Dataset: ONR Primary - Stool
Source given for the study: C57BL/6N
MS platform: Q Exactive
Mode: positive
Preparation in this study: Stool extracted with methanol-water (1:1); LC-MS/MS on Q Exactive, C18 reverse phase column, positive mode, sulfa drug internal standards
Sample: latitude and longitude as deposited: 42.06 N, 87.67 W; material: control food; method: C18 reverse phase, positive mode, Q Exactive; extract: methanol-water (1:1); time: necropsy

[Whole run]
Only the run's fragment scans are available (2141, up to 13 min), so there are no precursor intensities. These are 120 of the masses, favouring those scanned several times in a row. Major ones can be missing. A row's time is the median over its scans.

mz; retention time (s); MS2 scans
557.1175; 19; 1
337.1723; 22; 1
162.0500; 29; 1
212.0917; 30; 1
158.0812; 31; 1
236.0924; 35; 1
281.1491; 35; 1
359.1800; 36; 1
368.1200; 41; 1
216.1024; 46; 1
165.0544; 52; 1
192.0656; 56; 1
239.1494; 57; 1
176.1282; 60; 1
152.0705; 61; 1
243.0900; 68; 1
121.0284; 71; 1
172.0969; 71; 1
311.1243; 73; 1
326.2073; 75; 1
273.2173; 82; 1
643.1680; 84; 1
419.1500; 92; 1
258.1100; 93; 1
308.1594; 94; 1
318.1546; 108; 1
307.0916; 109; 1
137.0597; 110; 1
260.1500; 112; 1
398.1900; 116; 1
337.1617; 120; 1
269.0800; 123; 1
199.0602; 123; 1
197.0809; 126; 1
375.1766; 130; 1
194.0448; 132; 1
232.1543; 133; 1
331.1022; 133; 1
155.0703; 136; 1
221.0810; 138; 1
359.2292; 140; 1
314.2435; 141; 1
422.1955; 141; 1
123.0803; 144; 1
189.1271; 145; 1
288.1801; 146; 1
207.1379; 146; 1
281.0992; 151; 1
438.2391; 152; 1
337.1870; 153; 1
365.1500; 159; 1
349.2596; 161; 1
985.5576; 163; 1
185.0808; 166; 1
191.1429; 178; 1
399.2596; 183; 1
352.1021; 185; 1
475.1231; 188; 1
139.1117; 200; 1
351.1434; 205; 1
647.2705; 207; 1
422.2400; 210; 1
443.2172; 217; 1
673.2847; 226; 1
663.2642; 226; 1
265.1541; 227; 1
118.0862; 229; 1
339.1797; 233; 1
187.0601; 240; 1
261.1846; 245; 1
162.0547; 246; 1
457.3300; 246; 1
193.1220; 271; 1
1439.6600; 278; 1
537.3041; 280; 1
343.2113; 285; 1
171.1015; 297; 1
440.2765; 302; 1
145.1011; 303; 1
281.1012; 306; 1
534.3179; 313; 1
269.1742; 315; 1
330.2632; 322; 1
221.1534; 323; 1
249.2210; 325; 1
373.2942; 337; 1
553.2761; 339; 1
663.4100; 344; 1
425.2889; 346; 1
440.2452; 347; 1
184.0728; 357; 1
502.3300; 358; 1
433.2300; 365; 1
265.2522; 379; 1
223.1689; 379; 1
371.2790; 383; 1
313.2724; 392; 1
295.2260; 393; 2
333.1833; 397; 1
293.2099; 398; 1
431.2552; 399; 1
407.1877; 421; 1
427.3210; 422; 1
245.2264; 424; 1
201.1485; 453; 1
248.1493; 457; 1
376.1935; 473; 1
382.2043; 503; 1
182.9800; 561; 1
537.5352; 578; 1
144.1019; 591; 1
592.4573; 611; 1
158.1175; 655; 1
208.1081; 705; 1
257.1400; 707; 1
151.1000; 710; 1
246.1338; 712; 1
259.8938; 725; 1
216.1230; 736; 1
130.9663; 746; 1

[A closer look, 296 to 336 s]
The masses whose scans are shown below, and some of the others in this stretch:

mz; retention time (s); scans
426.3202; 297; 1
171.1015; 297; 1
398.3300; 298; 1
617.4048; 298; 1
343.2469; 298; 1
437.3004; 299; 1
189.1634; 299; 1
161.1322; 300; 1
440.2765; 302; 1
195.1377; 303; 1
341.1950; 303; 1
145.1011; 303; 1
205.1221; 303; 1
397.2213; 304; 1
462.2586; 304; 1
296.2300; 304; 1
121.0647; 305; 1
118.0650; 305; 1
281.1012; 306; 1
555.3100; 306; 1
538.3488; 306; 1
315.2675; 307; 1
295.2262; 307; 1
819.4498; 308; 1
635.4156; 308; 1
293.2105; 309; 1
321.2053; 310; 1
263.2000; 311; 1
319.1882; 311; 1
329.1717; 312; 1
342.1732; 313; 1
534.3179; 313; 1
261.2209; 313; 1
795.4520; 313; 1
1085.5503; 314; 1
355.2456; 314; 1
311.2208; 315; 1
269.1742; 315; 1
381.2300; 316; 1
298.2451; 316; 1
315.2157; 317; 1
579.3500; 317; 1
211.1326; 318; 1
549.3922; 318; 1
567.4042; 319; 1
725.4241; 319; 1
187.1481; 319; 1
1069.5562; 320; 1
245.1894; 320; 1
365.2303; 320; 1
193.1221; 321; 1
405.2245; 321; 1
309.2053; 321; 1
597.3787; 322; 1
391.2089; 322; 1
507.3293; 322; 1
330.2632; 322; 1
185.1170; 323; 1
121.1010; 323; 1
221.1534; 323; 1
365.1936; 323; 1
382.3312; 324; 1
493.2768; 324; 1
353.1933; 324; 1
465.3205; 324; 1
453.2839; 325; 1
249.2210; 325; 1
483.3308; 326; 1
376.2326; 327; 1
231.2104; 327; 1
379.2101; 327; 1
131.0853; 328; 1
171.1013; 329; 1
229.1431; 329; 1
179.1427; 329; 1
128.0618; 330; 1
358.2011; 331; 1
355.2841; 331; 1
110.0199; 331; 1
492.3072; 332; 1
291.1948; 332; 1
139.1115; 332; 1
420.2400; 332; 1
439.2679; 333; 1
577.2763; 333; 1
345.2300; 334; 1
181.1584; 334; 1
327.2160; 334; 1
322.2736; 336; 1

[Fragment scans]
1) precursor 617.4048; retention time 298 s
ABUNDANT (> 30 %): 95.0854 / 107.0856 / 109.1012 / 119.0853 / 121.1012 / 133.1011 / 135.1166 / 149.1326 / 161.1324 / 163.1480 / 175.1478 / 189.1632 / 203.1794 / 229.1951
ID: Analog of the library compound (CC(=O)OCC1(C)C(OC(C)=O)CCC2(C)CC3CCC4C(=CC(=O)C5C(C)(C)C(OC(C)=O)CCC45C)CC3(C)CC21); mass difference +18.0106, +H2O. (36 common, 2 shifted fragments) Ion formula C36H57O8+. Probably water added: a hydrated form, or a less dehydrated ion of the same compound; the site is not known.
Peak assignments: m/z 95.0854 C7H11+; m/z 107.0856 C8H11+; m/z 109.1012 C8H13+; m/z 119.0853 C9H11+; m/z 121.1012 C9H13+; m/z 133.1011 C10H13+; m/z 135.1166 C10H15+; m/z 149.1326 C11H17+; m/z 161.1324 C12H17+; m/z 163.1480 C12H19+; m/z 175.1478 C13H19+; m/z 189.1632 C14H21+; m/z 203.1794 C15H23+; m/z 229.1951 C17H25+

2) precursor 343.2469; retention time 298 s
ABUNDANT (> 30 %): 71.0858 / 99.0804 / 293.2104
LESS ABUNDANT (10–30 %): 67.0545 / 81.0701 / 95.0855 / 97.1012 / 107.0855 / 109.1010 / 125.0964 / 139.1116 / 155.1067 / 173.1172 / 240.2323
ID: C19H35O5+; most likely C19H34O5 as [M+H]+. No structure assigned. Estimated probability 0.93. Class: Fatty Acyls.
Peak assignments: m/z 67.0545 C5H7+; m/z 71.0858 C5H11+; m/z 81.0701 C6H9+; m/z 95.0855 C7H11+; m/z 97.1012 C7H13+; m/z 99.0804 C6H11O+; m/z 107.0855 C8H11+; m/z 109.1010 C8H13+; m/z 125.0964 C8H13O+; m/z 139.1116 C9H15O+; m/z 155.1067 C9H15O2+; m/z 173.1172 C9H17O3+; m/z 293.2104 C18H29O3+

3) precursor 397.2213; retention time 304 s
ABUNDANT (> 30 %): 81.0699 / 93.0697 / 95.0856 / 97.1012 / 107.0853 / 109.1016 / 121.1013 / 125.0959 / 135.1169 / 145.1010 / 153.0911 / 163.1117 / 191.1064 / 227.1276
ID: Best ion formula, uncertain: C21H33O7+. Another ion of the same compound would help confirm this. Estimated probability 0.84.
Peak assignments: m/z 81.0699 C6H9+; m/z 93.0697 C7H9+; m/z 95.0856 C7H11+; m/z 97.1012 C7H13+; m/z 107.0853 C8H11+; m/z 109.1016 C8H13+; m/z 121.1013 C9H13+; m/z 125.0959 C8H13O+; m/z 135.1169 C10H15+; m/z 145.1010 C11H13+; m/z 153.0911 C9H13O2+; m/z 163.1117 C11H15O+; m/z 191.1064 C12H15O2+; m/z 227.1276 C12H19O4+

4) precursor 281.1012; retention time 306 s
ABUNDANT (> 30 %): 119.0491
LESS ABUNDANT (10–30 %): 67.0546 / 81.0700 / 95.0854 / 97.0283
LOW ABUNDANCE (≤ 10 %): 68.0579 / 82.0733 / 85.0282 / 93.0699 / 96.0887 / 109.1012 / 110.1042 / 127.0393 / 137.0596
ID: The ion is C14H17O6+. Estimated probability 0.96.
Peak assignments: m/z 67.0546 C5H7+; m/z 81.0700 C6H9+; m/z 85.0282 C4H5O2+; m/z 93.0699 C7H9+; m/z 95.0854 C7H11+; m/z 97.0283 C5H5O2+; m/z 109.1012 C8H13+; m/z 119.0491 C8H7O+; m/z 127.0393 C6H7O3+; m/z 137.0596 C8H9O2+

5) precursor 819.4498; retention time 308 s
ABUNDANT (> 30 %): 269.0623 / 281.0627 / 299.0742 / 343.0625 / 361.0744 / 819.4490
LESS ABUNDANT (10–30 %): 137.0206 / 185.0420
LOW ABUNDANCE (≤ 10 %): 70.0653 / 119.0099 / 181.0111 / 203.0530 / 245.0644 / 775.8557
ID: C42H68NaO14+; most likely C42H68O14 as [M+Na]+. No structure assigned. Estimated probability 0.99.
Peak assignments: m/z 119.0099 C5H4NaO2+; m/z 137.0206 C5H6NaO3+; m/z 181.0111 C6H6NaO5+; m/z 185.0420 C6H10NaO5+; m/z 203.0530 C6H12NaO6+; m/z 269.0623 C10H14NaO7+; m/z 281.0627 C11H14NaO7+; m/z 299.0742 C11H16NaO8+; m/z 343.0625 C12H16NaO10+; m/z 361.0744 C12H18NaO11+; m/z 819.4490 C42H68NaO14+ (precursor)
Possible structures for C42H68O14 [M+Na]+ (probability): Soyasaponin III, CC1(C)CC(O)C2(C)CCC3(C)C(=CCC4C5(C)CCC(OC6OC(C(=O)O)C(O)C(O)C6OC6OC(CO)C(O)C(O)C6O)C(C)(CO)C5CCC43C)C2C1 (0.47); CC1(C)CCC2(CO)C(O)CC3(C)C(=CCC4C5(C)CCC(OC6OC(C(=O)O)C(O)C(O)C6OC6OC(CO)C(O)C(O)C6O)C(C)(C)C5CCC43C)C2C1 (0.05); CC1(C)CCC2(C(=O)O)CCC3(C)C(CCC4C5(C)CCCC(C)(OC6OC(C(=O)O)C(O)C(O)C6OC6OC(CO)C(O)C(O)C6O)C5CCC43C)C2(C)C1 (0.04); none of these (0.44)

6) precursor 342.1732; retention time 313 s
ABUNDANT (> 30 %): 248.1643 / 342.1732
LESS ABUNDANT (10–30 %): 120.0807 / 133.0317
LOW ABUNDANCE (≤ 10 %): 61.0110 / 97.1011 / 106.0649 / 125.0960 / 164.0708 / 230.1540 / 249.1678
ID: Best ion formula, uncertain: C17H28NO4S+. Estimated probability 0.59.
Peak assignments: m/z 61.0110 C2H5S+; m/z 120.0807 C8H10N+; m/z 133.0317 C5H9O2S+; m/z 164.0708 C9H10NO2+; m/z 230.1540 C15H20NO+; m/z 248.1643 C15H22NO2+ (C2H6O2S lost); m/z 342.1732 C17H28NO4S+ (precursor)

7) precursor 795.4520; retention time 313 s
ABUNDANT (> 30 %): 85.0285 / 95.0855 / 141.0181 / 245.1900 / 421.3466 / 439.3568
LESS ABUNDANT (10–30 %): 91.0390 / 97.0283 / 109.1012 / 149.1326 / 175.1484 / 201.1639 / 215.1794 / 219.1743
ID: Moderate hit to Olean-12-en-28-oic acid, 3-[(3-O-beta-D-glucopyranosyl-beta-D-glucopyranuronosyl)oxy]-, (3beta)-, C1(OC2C(O)C(OC3CCC4(C)C(CCC5(C)C4CC=C4C6CC(C)(C)CCC6(C(=O)O)CCC45C)C3(C)C)OC(C(=O)O)C2O)OC(CO)C(O)C(O)C1O; C42H66O14 as [M+H]+. The formula is firmer than the structure. The spectrum does not separate it from Wedelin (CC1(C)CCC2(C(=O)OC3OC(CO)C(O)C(O)C3O)CCC3(C)C(=CCC4C5(C)CCC(OC6OC(C(=O)O)C(O)C(O)C6O)C(C)(C)C5CCC43C)C2C1).
Peak assignments: m/z 85.0285 C4H5O2+; m/z 91.0390 C3H7O3+; m/z 95.0855 C7H11+; m/z 97.0283 C5H5O2+; m/z 109.1012 C8H13+; m/z 141.0181 C6H5O4+; m/z 149.1326 C11H17+; m/z 175.1484 C13H19+; m/z 201.1639 C15H21+; m/z 215.1794 C16H23+; m/z 439.3568 C30H47O2+

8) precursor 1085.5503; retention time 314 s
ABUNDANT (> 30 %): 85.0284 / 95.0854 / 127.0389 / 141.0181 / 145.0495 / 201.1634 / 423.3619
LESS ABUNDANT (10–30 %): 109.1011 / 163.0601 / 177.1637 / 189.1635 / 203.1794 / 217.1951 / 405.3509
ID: The ion is C54H85O22+. Estimated probability 0.98.
Peak assignments: m/z 85.0284 C4H5O2+; m/z 95.0854 C7H11+; m/z 109.1011 C8H13+; m/z 127.0389 C6H7O3+; m/z 141.0181 C6H5O4+; m/z 145.0495 C6H9O4+; m/z 163.0601 C6H11O5+; m/z 177.1637 C13H21+; m/z 189.1635 C14H21+; m/z 201.1634 C15H21+; m/z 203.1794 C15H23+; m/z 217.1951 C16H25+; m/z 405.3509 C30H45+; m/z 423.3619 C30H47O+

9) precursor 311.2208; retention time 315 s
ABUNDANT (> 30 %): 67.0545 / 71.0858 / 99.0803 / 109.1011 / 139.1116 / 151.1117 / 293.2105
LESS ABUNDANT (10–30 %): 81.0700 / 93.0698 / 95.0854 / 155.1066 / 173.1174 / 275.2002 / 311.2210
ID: Level 3: related to FA 18:2;O, with +O -H2 (+13.9793 Da). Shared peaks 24, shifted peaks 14. Ion C18H31O4+, neutral C18H30O4. The link is tentative.
Peak assignments: m/z 67.0545 C5H7+; m/z 71.0858 C5H11+; m/z 81.0700 C6H9+; m/z 93.0698 C7H9+; m/z 95.0854 C7H11+; m/z 99.0803 C6H11O+; m/z 109.1011 C8H13+; m/z 151.1117 C10H15O+; m/z 275.2002 C18H27O2+ (2 H2O lost); m/z 293.2105 C18H29O3+ (H2O lost); m/z 311.2210 C18H31O4+ (precursor)

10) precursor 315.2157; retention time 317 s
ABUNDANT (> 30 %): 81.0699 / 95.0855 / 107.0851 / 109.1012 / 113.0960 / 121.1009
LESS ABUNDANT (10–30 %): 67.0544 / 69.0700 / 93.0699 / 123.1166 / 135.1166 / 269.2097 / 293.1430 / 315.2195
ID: The ion is C17H31O5+. Estimated probability 1.00.
Peak assignments: m/z 67.0544 C5H7+; m/z 69.0700 C5H9+; m/z 81.0699 C6H9+; m/z 93.0699 C7H9+; m/z 95.0855 C7H11+; m/z 107.0851 C8H11+; m/z 109.1012 C8H13+; m/z 113.0960 C7H13O+; m/z 121.1009 C9H13+; m/z 123.1166 C9H15+; m/z 135.1166 C10H15+; m/z 315.2195 C17H31O5+ (precursor)

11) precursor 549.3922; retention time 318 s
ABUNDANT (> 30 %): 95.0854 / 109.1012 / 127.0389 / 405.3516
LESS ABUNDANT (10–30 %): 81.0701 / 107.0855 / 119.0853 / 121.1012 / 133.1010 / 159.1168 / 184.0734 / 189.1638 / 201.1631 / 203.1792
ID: The ion is C36H53O4+. Estimated probability 0.94.
Peak assignments: m/z 81.0701 C6H9+; m/z 95.0854 C7H11+; m/z 107.0855 C8H11+; m/z 109.1012 C8H13+; m/z 119.0853 C9H11+; m/z 121.1012 C9H13+; m/z 127.0389 C6H7O3+; m/z 133.1010 C10H13+; m/z 159.1168 C12H15+; m/z 189.1638 C14H21+; m/z 201.1631 C15H21+; m/z 203.1792 C15H23+; m/z 405.3516 C30H45+

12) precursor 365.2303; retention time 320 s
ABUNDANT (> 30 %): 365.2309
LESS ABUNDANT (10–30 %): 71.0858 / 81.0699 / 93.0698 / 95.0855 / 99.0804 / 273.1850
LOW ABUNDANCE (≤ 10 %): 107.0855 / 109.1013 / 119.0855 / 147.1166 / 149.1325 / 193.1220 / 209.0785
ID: Best ion formula, uncertain: C21H33O5+. This scan alone may not settle the call. Estimated probability 0.61.
Peak assignments: m/z 71.0858 C5H11+; m/z 81.0699 C6H9+; m/z 93.0698 C7H9+; m/z 95.0855 C7H11+; m/z 99.0804 C6H11O+; m/z 107.0855 C8H11+; m/z 109.1013 C8H13+; m/z 119.0855 C9H11+; m/z 147.1166 C11H15+; m/z 149.1325 C11H17+; m/z 193.1220 C12H17O2+; m/z 273.1850 C18H25O2+ (C3H8O3 lost); m/z 365.2309 C21H33O5+ (precursor)

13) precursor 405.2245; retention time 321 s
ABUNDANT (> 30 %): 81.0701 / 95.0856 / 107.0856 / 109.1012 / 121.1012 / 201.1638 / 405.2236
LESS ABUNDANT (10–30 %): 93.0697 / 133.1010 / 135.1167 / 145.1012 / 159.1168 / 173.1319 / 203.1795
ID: The ion is C21H34NaO6+. Another ion of the same compound would help confirm this. Estimated probability 0.92.
Peak assignments: m/z 81.0701 C6H9+; m/z 93.0697 C7H9+; m/z 95.0856 C7H11+; m/z 107.0856 C8H11+; m/z 109.1012 C8H13+; m/z 121.1012 C9H13+; m/z 133.1010 C10H13+; m/z 135.1167 C10H15+; m/z 145.1012 C11H13+; m/z 159.1168 C12H15+; m/z 173.1319 C13H17+; m/z 201.1638 C15H21+; m/z 203.1795 C15H23+; m/z 405.2236 C21H34NaO6+ (precursor)

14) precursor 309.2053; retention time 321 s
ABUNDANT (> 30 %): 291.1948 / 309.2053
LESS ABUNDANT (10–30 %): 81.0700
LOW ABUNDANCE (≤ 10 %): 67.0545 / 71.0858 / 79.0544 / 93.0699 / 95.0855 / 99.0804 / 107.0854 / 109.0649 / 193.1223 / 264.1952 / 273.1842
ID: Tentatively the lipid FA 18:4;O2 (C18H28O4, [M+H]+). Estimated probability 0.57.
Peak assignments: m/z 67.0545 C5H7+; m/z 71.0858 C5H11+; m/z 79.0544 C6H7+; m/z 81.0700 C6H9+; m/z 93.0699 C7H9+; m/z 95.0855 C7H11+; m/z 99.0804 C6H11O+; m/z 107.0854 C8H11+; m/z 109.0649 C7H9O+; m/z 193.1223 C12H17O2+; m/z 273.1842 C18H25O2+ (2 H2O lost); m/z 291.1948 C18H27O3+ (H2O lost); m/z 309.2053 C18H29O4+ (precursor)

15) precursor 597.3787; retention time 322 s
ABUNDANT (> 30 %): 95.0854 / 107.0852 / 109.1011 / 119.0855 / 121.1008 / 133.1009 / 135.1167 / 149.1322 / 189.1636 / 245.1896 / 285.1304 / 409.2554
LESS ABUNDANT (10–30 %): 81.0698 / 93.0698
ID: The ion is C36H53O7+. Estimated probability 0.97.
Peak assignments: m/z 81.0698 C6H9+; m/z 93.0698 C7H9+; m/z 95.0854 C7H11+; m/z 107.0852 C8H11+; m/z 109.1011 C8H13+; m/z 119.0855 C9H11+; m/z 121.1008 C9H13+; m/z 133.1009 C10H13+; m/z 135.1167 C10H15+; m/z 149.1322 C11H17+; m/z 189.1636 C14H21+; m/z 245.1896 C17H25O+

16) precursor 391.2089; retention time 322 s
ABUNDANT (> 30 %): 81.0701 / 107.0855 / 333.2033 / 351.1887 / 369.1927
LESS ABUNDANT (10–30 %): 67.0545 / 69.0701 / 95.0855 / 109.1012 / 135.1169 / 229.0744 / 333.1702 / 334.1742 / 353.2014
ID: Best ion formula, uncertain: C20H32NaO6+.

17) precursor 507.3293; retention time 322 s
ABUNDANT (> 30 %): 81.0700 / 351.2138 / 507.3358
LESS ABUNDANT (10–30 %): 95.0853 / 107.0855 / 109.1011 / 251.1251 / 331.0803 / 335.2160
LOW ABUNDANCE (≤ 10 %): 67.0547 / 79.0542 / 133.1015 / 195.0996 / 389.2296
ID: Fragments with one fitting formula: 133.1015 C10H13+, 109.1011 C8H13+, 107.0855 C8H11+, 95.0853 C7H11+, 81.0700 C6H9+, 79.0542 C6H7+, 67.0547 C5H7+. Tentative formulas, best first: C27H48NaO7+ 0.12. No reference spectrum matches.

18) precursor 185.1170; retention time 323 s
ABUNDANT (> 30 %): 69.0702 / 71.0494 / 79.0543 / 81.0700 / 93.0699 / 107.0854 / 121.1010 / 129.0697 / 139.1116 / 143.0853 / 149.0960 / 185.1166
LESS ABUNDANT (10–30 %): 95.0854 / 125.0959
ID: C10H17O3+; most likely C10H16O3 as [M+H]+. No structure assigned. Estimated probability 0.75.
Peak assignments: m/z 69.0702 C5H9+; m/z 71.0494 C4H7O+; m/z 79.0543 C6H7+; m/z 81.0700 C6H9+; m/z 93.0699 C7H9+ (C3H8O3 lost); m/z 95.0854 C7H11+ (C3H6O3 lost); m/z 107.0854 C8H11+ (C2H6O3 lost); m/z 121.1010 C9H13+ (CH2O2 + H2O lost); m/z 125.0959 C8H13O+ (C2H4O2 lost); m/z 139.1116 C9H15O+ (CH2O2 lost); m/z 149.0960 C10H13O+ (2 H2O lost); m/z 185.1166 C10H17O3+ (precursor)

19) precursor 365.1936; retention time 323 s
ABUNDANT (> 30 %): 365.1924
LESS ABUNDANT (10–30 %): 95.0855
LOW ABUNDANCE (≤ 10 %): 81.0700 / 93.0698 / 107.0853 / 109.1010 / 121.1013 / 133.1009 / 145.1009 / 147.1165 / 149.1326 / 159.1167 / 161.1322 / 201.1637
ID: C18H30NaO6+; most likely C18H30O6 as [M+Na]+. No structure assigned. This scan alone may not settle the call. Estimated probability 0.72.
Peak assignments: m/z 81.0700 C6H9+; m/z 93.0698 C7H9+; m/z 95.0855 C7H11+; m/z 107.0853 C8H11+; m/z 109.1010 C8H13+; m/z 121.1013 C9H13+; m/z 133.1009 C10H13+; m/z 145.1009 C11H13+; m/z 147.1165 C11H15+; m/z 149.1326 C11H17+; m/z 159.1167 C12H15+; m/z 161.1322 C12H17+; m/z 201.1637 C15H21+; m/z 365.1924 C18H30NaO6+ (precursor)

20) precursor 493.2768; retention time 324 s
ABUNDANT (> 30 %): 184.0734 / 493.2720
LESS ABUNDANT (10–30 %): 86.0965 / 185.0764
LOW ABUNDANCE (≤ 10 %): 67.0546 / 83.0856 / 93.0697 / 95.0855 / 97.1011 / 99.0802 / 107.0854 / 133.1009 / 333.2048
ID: Fragments with one fitting formula: 133.1009 C10H13+, 86.0965 C5H12N+. No formula scored well. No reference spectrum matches.

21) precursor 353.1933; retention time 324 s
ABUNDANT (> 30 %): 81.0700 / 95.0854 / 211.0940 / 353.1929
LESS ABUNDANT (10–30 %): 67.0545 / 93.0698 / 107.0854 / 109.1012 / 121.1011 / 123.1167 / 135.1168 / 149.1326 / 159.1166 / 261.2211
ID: Best ion formula, uncertain: C17H30NaO6+. This spectrum alone may not be enough to confirm it. Estimated probability 0.68.
Peak assignments: m/z 67.0545 C5H7+; m/z 81.0700 C6H9+; m/z 93.0698 C7H9+; m/z 95.0854 C7H11+; m/z 107.0854 C8H11+; m/z 109.1012 C8H13+; m/z 121.1011 C9H13+; m/z 123.1167 C9H15+; m/z 135.1168 C10H15+; m/z 149.1326 C11H17+; m/z 159.1166 C12H15+; m/z 211.0940 C9H16NaO4+; m/z 353.1929 C17H30NaO6+ (precursor)

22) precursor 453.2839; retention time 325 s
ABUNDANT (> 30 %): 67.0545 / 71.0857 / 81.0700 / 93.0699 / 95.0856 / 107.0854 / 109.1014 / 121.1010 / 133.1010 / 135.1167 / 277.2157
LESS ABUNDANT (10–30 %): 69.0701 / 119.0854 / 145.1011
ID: Tentative formulas, best first: C25H41O7+ 0.86. Assuming C25H41O7+: fragments: 277.2157 C18H29O2+, 145.1011 C11H13+, 135.1167 C10H15+, 133.1010 C10H13+, 121.1010 C9H13+, 119.0854 C9H11+, 109.1014 C8H13+, 107.0854 C8H11+, 95.0856 C7H11+, 93.0699 C7H9+, 81.0700 C6H9+, 71.0857 C5H11+, 69.0701 C5H9+, 67.0545 C5H7+. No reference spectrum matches.

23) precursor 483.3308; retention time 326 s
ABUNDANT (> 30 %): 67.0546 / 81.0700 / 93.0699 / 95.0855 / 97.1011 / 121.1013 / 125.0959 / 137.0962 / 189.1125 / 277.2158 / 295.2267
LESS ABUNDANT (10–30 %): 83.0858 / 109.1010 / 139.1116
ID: Best ion formula, uncertain: C27H47O7+. Another ion of the same compound would help confirm this. Estimated probability 0.70.
Peak assignments: m/z 67.0546 C5H7+; m/z 81.0700 C6H9+; m/z 83.0858 C6H11+; m/z 93.0699 C7H9+; m/z 95.0855 C7H11+; m/z 97.1011 C7H13+; m/z 109.1010 C8H13+; m/z 121.1013 C9H13+; m/z 125.0959 C8H13O+; m/z 137.0962 C9H13O+; m/z 139.1116 C9H15O+; m/z 189.1125 C9H17O4+; m/z 277.2158 C18H29O2+; m/z 295.2267 C18H31O3+

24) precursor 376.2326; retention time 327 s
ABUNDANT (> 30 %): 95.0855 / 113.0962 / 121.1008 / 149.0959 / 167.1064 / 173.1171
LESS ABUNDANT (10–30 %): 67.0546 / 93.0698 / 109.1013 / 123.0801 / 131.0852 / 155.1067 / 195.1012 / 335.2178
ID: Best ion formula, uncertain: C18H34NO7+. Estimated probability 0.82.
Peak assignments: m/z 67.0546 C5H7+; m/z 93.0698 C7H9+; m/z 95.0855 C7H11+; m/z 109.1013 C8H13+; m/z 113.0962 C7H13O+; m/z 121.1008 C9H13+; m/z 123.0801 C8H11O+; m/z 131.0852 C10H11+; m/z 149.0959 C10H13O+; m/z 155.1067 C9H15O2+; m/z 167.1064 C10H15O2+; m/z 173.1171 C9H17O3+; m/z 195.1012 C11H15O3+

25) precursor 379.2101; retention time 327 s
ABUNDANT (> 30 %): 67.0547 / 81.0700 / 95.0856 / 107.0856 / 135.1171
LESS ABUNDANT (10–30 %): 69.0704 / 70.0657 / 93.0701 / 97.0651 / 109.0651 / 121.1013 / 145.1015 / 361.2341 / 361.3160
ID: Fragments with one fitting formula: 145.1015 C11H13+, 135.1171 C10H15+, 121.1013 C9H13+, 109.0651 C7H9O+, 107.0856 C8H11+, 97.0651 C6H9O+, 95.0856 C7H11+, 93.0701 C7H9+, 81.0700 C6H9+, 70.0657 C4H8N+, 69.0704 C5H9+, 67.0547 C5H7+. No formula scored well. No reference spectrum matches.

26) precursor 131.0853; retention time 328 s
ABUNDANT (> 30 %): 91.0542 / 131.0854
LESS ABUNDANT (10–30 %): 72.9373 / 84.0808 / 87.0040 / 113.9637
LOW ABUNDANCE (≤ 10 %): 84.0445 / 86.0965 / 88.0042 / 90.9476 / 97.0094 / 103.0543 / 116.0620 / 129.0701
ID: Neutral losses: C2H4 to 103.0543. Fragments with one fitting formula: 129.0701 C10H9+, 103.0543 C8H7+, 91.0542 C7H7+. No formula scored well. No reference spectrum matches.

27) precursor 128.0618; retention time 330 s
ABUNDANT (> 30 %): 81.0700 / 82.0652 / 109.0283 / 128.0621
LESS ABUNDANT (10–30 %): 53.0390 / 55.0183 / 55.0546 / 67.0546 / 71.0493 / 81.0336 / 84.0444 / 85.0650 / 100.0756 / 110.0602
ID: Likely inorganic or metal-containing ion. This scan alone may not settle the call. Estimated probability 0.78.

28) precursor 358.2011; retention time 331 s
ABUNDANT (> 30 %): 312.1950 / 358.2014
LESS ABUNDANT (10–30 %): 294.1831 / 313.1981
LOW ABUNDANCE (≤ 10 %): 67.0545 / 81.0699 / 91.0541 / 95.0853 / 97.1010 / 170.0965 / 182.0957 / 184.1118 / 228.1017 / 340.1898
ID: The ion is C21H28NO4+. Estimated probability 0.99.
Peak assignments: m/z 67.0545 C5H7+; m/z 81.0699 C6H9+; m/z 91.0541 C7H7+; m/z 95.0853 C7H11+; m/z 97.1010 C7H13+; m/z 170.0965 C12H12N+; m/z 182.0957 C13H12N+; m/z 184.1118 C13H14N+; m/z 228.1017 C14H14NO2+; m/z 294.1831 C17H26O4+•; m/z 312.1950 C20H26NO2+ (CH2O2 lost); m/z 340.1898 C21H26NO3+ (H2O lost); m/z 358.2014 C21H28NO4+ (precursor)

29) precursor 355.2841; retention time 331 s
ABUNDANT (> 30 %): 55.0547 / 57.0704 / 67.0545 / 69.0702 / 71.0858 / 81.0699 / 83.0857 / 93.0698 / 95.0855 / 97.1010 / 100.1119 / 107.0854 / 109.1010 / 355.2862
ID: The ion is C21H39O4+. Estimated probability 1.00.
Peak assignments: m/z 55.0547 C4H7+; m/z 57.0704 C4H9+; m/z 67.0545 C5H7+; m/z 69.0702 C5H9+; m/z 71.0858 C5H11+; m/z 81.0699 C6H9+; m/z 83.0857 C6H11+; m/z 93.0698 C7H9+; m/z 95.0855 C7H11+; m/z 97.1010 C7H13+; m/z 107.0854 C8H11+; m/z 109.1010 C8H13+; m/z 355.2862 C21H39O4+ (precursor)

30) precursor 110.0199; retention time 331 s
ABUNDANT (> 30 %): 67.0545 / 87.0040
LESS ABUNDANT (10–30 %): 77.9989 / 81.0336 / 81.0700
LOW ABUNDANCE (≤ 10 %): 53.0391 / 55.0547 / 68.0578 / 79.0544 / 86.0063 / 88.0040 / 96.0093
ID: No formula scored well. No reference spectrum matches.

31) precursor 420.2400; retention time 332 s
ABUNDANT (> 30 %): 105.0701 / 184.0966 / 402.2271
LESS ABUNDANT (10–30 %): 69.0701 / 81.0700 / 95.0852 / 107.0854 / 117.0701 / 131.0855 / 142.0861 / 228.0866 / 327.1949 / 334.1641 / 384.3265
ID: C23H34NO6+; most likely C23H33NO6 as [M+H]+. No structure assigned. Estimated probability 0.91.
Peak assignments: m/z 69.0701 C5H9+; m/z 81.0700 C6H9+; m/z 95.0852 C7H11+; m/z 105.0701 C8H9+; m/z 107.0854 C8H11+; m/z 117.0701 C9H9+; m/z 131.0855 C10H11+; m/z 142.0861 C7H12NO2+; m/z 184.0966 C9H14NO3+; m/z 228.0866 C10H14NO5+; m/z 327.1949 C21H27O3+ (C2H7NO3 lost); m/z 334.1641 C18H24NO5+ (C5H10O lost); m/z 402.2271 C23H32NO5+ (H2O lost)

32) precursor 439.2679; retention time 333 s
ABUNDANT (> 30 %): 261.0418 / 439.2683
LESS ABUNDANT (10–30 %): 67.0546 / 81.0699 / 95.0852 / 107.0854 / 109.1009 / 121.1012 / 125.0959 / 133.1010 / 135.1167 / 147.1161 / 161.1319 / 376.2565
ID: Fragments with one fitting formula: 161.1319 C12H17+, 147.1161 C11H15+, 135.1167 C10H15+, 133.1010 C10H13+, 125.0959 C8H13O+, 121.1012 C9H13+, 109.1009 C8H13+, 107.0854 C8H11+, 95.0852 C7H11+, 81.0699 C6H9+, 67.0546 C5H7+. No formula scored well. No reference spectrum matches.

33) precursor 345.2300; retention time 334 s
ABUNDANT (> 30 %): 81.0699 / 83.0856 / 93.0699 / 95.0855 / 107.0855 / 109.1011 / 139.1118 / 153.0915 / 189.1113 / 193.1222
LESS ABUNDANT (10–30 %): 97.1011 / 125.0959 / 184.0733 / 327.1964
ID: Fragments with one fitting formula: 153.0915 C9H13O2+, 139.1118 C9H15O+, 125.0959 C8H13O+, 109.1011 C8H13+, 107.0855 C8H11+, 97.1011 C7H13+, 95.0855 C7H11+, 93.0699 C7H9+, 83.0856 C6H11+, 81.0699 C6H9+. No formula scored well. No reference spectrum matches.

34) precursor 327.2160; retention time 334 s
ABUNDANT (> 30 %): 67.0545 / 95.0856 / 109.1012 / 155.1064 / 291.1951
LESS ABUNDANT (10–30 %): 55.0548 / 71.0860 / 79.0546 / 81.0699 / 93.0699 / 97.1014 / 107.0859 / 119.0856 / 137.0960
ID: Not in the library, but it fragments like FA 18:3;O offset by +31.9898 = +O2. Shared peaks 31, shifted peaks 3. Likely C18H30O5, observed as [M+H]+. Treat the relationship as a lead only.
Peak assignments: m/z 55.0548 C4H7+; m/z 67.0545 C5H7+; m/z 71.0860 C5H11+; m/z 79.0546 C6H7+; m/z 81.0699 C6H9+; m/z 93.0699 C7H9+; m/z 95.0856 C7H11+; m/z 97.1014 C7H13+; m/z 107.0859 C8H11+; m/z 109.1012 C8H13+; m/z 119.0856 C9H11+; m/z 137.0960 C9H13O+; m/z 155.1064 C9H15O2+

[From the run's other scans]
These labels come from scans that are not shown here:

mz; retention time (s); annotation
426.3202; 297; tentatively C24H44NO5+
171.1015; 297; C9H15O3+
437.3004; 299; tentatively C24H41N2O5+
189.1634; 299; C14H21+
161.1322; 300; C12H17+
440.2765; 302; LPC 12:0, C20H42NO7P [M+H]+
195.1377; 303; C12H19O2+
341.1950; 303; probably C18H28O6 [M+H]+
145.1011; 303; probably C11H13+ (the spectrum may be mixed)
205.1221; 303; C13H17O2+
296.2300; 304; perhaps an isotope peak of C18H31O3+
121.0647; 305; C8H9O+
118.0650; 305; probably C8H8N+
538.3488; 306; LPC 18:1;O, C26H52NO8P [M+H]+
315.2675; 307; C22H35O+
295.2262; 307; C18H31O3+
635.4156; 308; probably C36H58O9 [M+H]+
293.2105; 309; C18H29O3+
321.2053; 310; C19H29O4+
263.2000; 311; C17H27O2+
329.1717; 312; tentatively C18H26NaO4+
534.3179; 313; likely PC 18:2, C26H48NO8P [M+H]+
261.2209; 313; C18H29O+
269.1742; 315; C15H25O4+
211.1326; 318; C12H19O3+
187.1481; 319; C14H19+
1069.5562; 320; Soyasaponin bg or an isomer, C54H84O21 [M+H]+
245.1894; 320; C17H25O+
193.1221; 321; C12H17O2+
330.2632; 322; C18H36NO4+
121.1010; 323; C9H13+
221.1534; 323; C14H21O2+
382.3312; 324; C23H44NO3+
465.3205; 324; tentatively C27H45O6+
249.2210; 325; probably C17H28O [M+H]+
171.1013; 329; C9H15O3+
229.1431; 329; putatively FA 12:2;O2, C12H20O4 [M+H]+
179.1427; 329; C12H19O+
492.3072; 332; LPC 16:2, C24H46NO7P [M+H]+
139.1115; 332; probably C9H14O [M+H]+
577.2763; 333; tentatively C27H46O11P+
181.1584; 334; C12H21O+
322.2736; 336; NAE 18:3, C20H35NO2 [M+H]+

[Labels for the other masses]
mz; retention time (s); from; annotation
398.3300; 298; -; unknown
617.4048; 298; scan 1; C36H57O8+
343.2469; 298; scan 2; probably C19H34O5 [M+H]+
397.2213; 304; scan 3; tentatively C21H33O7+
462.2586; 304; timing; probably [M+Na]+ of the molecule that gives 440.2765 (LPC 12:0)
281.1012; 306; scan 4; C14H17O6+
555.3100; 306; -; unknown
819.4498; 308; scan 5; probably C42H68O14 [M+Na]+
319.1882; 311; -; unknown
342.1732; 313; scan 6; tentatively C17H28NO4S+
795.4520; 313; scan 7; tentatively Olean-12-en-28-oic acid, 3-[(3-O-beta-D-glucopyranosyl-beta-D-glucopyranuronosyl)oxy]-, (3beta)- or an isomer, C42H66O14 [M+H]+
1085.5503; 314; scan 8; C54H85O22+
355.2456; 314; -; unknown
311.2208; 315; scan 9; C18H31O4+
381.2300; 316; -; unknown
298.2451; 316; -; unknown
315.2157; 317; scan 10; C17H31O5+
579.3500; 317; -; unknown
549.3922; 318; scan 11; C36H53O4+
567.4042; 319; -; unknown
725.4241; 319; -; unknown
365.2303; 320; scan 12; tentatively C21H33O5+
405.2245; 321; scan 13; probably C21H34NaO6+
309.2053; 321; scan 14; tentatively FA 18:4;O2, C18H28O4 [M+H]+
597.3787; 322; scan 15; C36H53O7+
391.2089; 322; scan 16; tentatively C20H32NaO6+
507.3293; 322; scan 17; unknown
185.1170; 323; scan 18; probably C10H16O3 [M+H]+
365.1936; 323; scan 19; probably C18H30O6 [M+Na]+
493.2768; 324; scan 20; unknown
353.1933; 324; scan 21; tentatively C17H30NaO6+
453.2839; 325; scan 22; unknown
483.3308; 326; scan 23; tentatively C27H47O7+
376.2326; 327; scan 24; tentatively C18H34NO7+
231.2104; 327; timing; probably [M+H-H2O]+ of the molecule that gives 249.2210 (C17H28O)
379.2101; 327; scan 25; unknown
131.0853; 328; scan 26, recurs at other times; unknown (perhaps background, or a peak's tail)
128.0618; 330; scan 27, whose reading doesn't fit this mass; unknown
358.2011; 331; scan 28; C21H28NO4+
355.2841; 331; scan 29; C21H39O4+
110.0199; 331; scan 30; unknown
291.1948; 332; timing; probably [M+H-2H2O]+ of the molecule that gives 327.2160 (C18H30O5)
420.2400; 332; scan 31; probably C23H33NO6 [M+H]+
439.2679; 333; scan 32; unknown
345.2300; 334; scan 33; unknown
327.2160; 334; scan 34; probably C18H30O5 [M+H]+

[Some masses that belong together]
- At 302 s, 2 masses probably come from one molecule, LPC 12:0 (C20H42NO7P): 440.2765 [M+H]+ and 462.2586 [M+Na]+.
- At 325 s, 2 masses probably come from one molecule, C17H28O: 249.2210 [M+H]+ and 231.2104 [M+H-H2O]+.
- At 334 s, 2 masses probably come from one molecule, C18H30O5: 327.2160 [M+H]+ and 291.1948 [M+H-2H2O]+.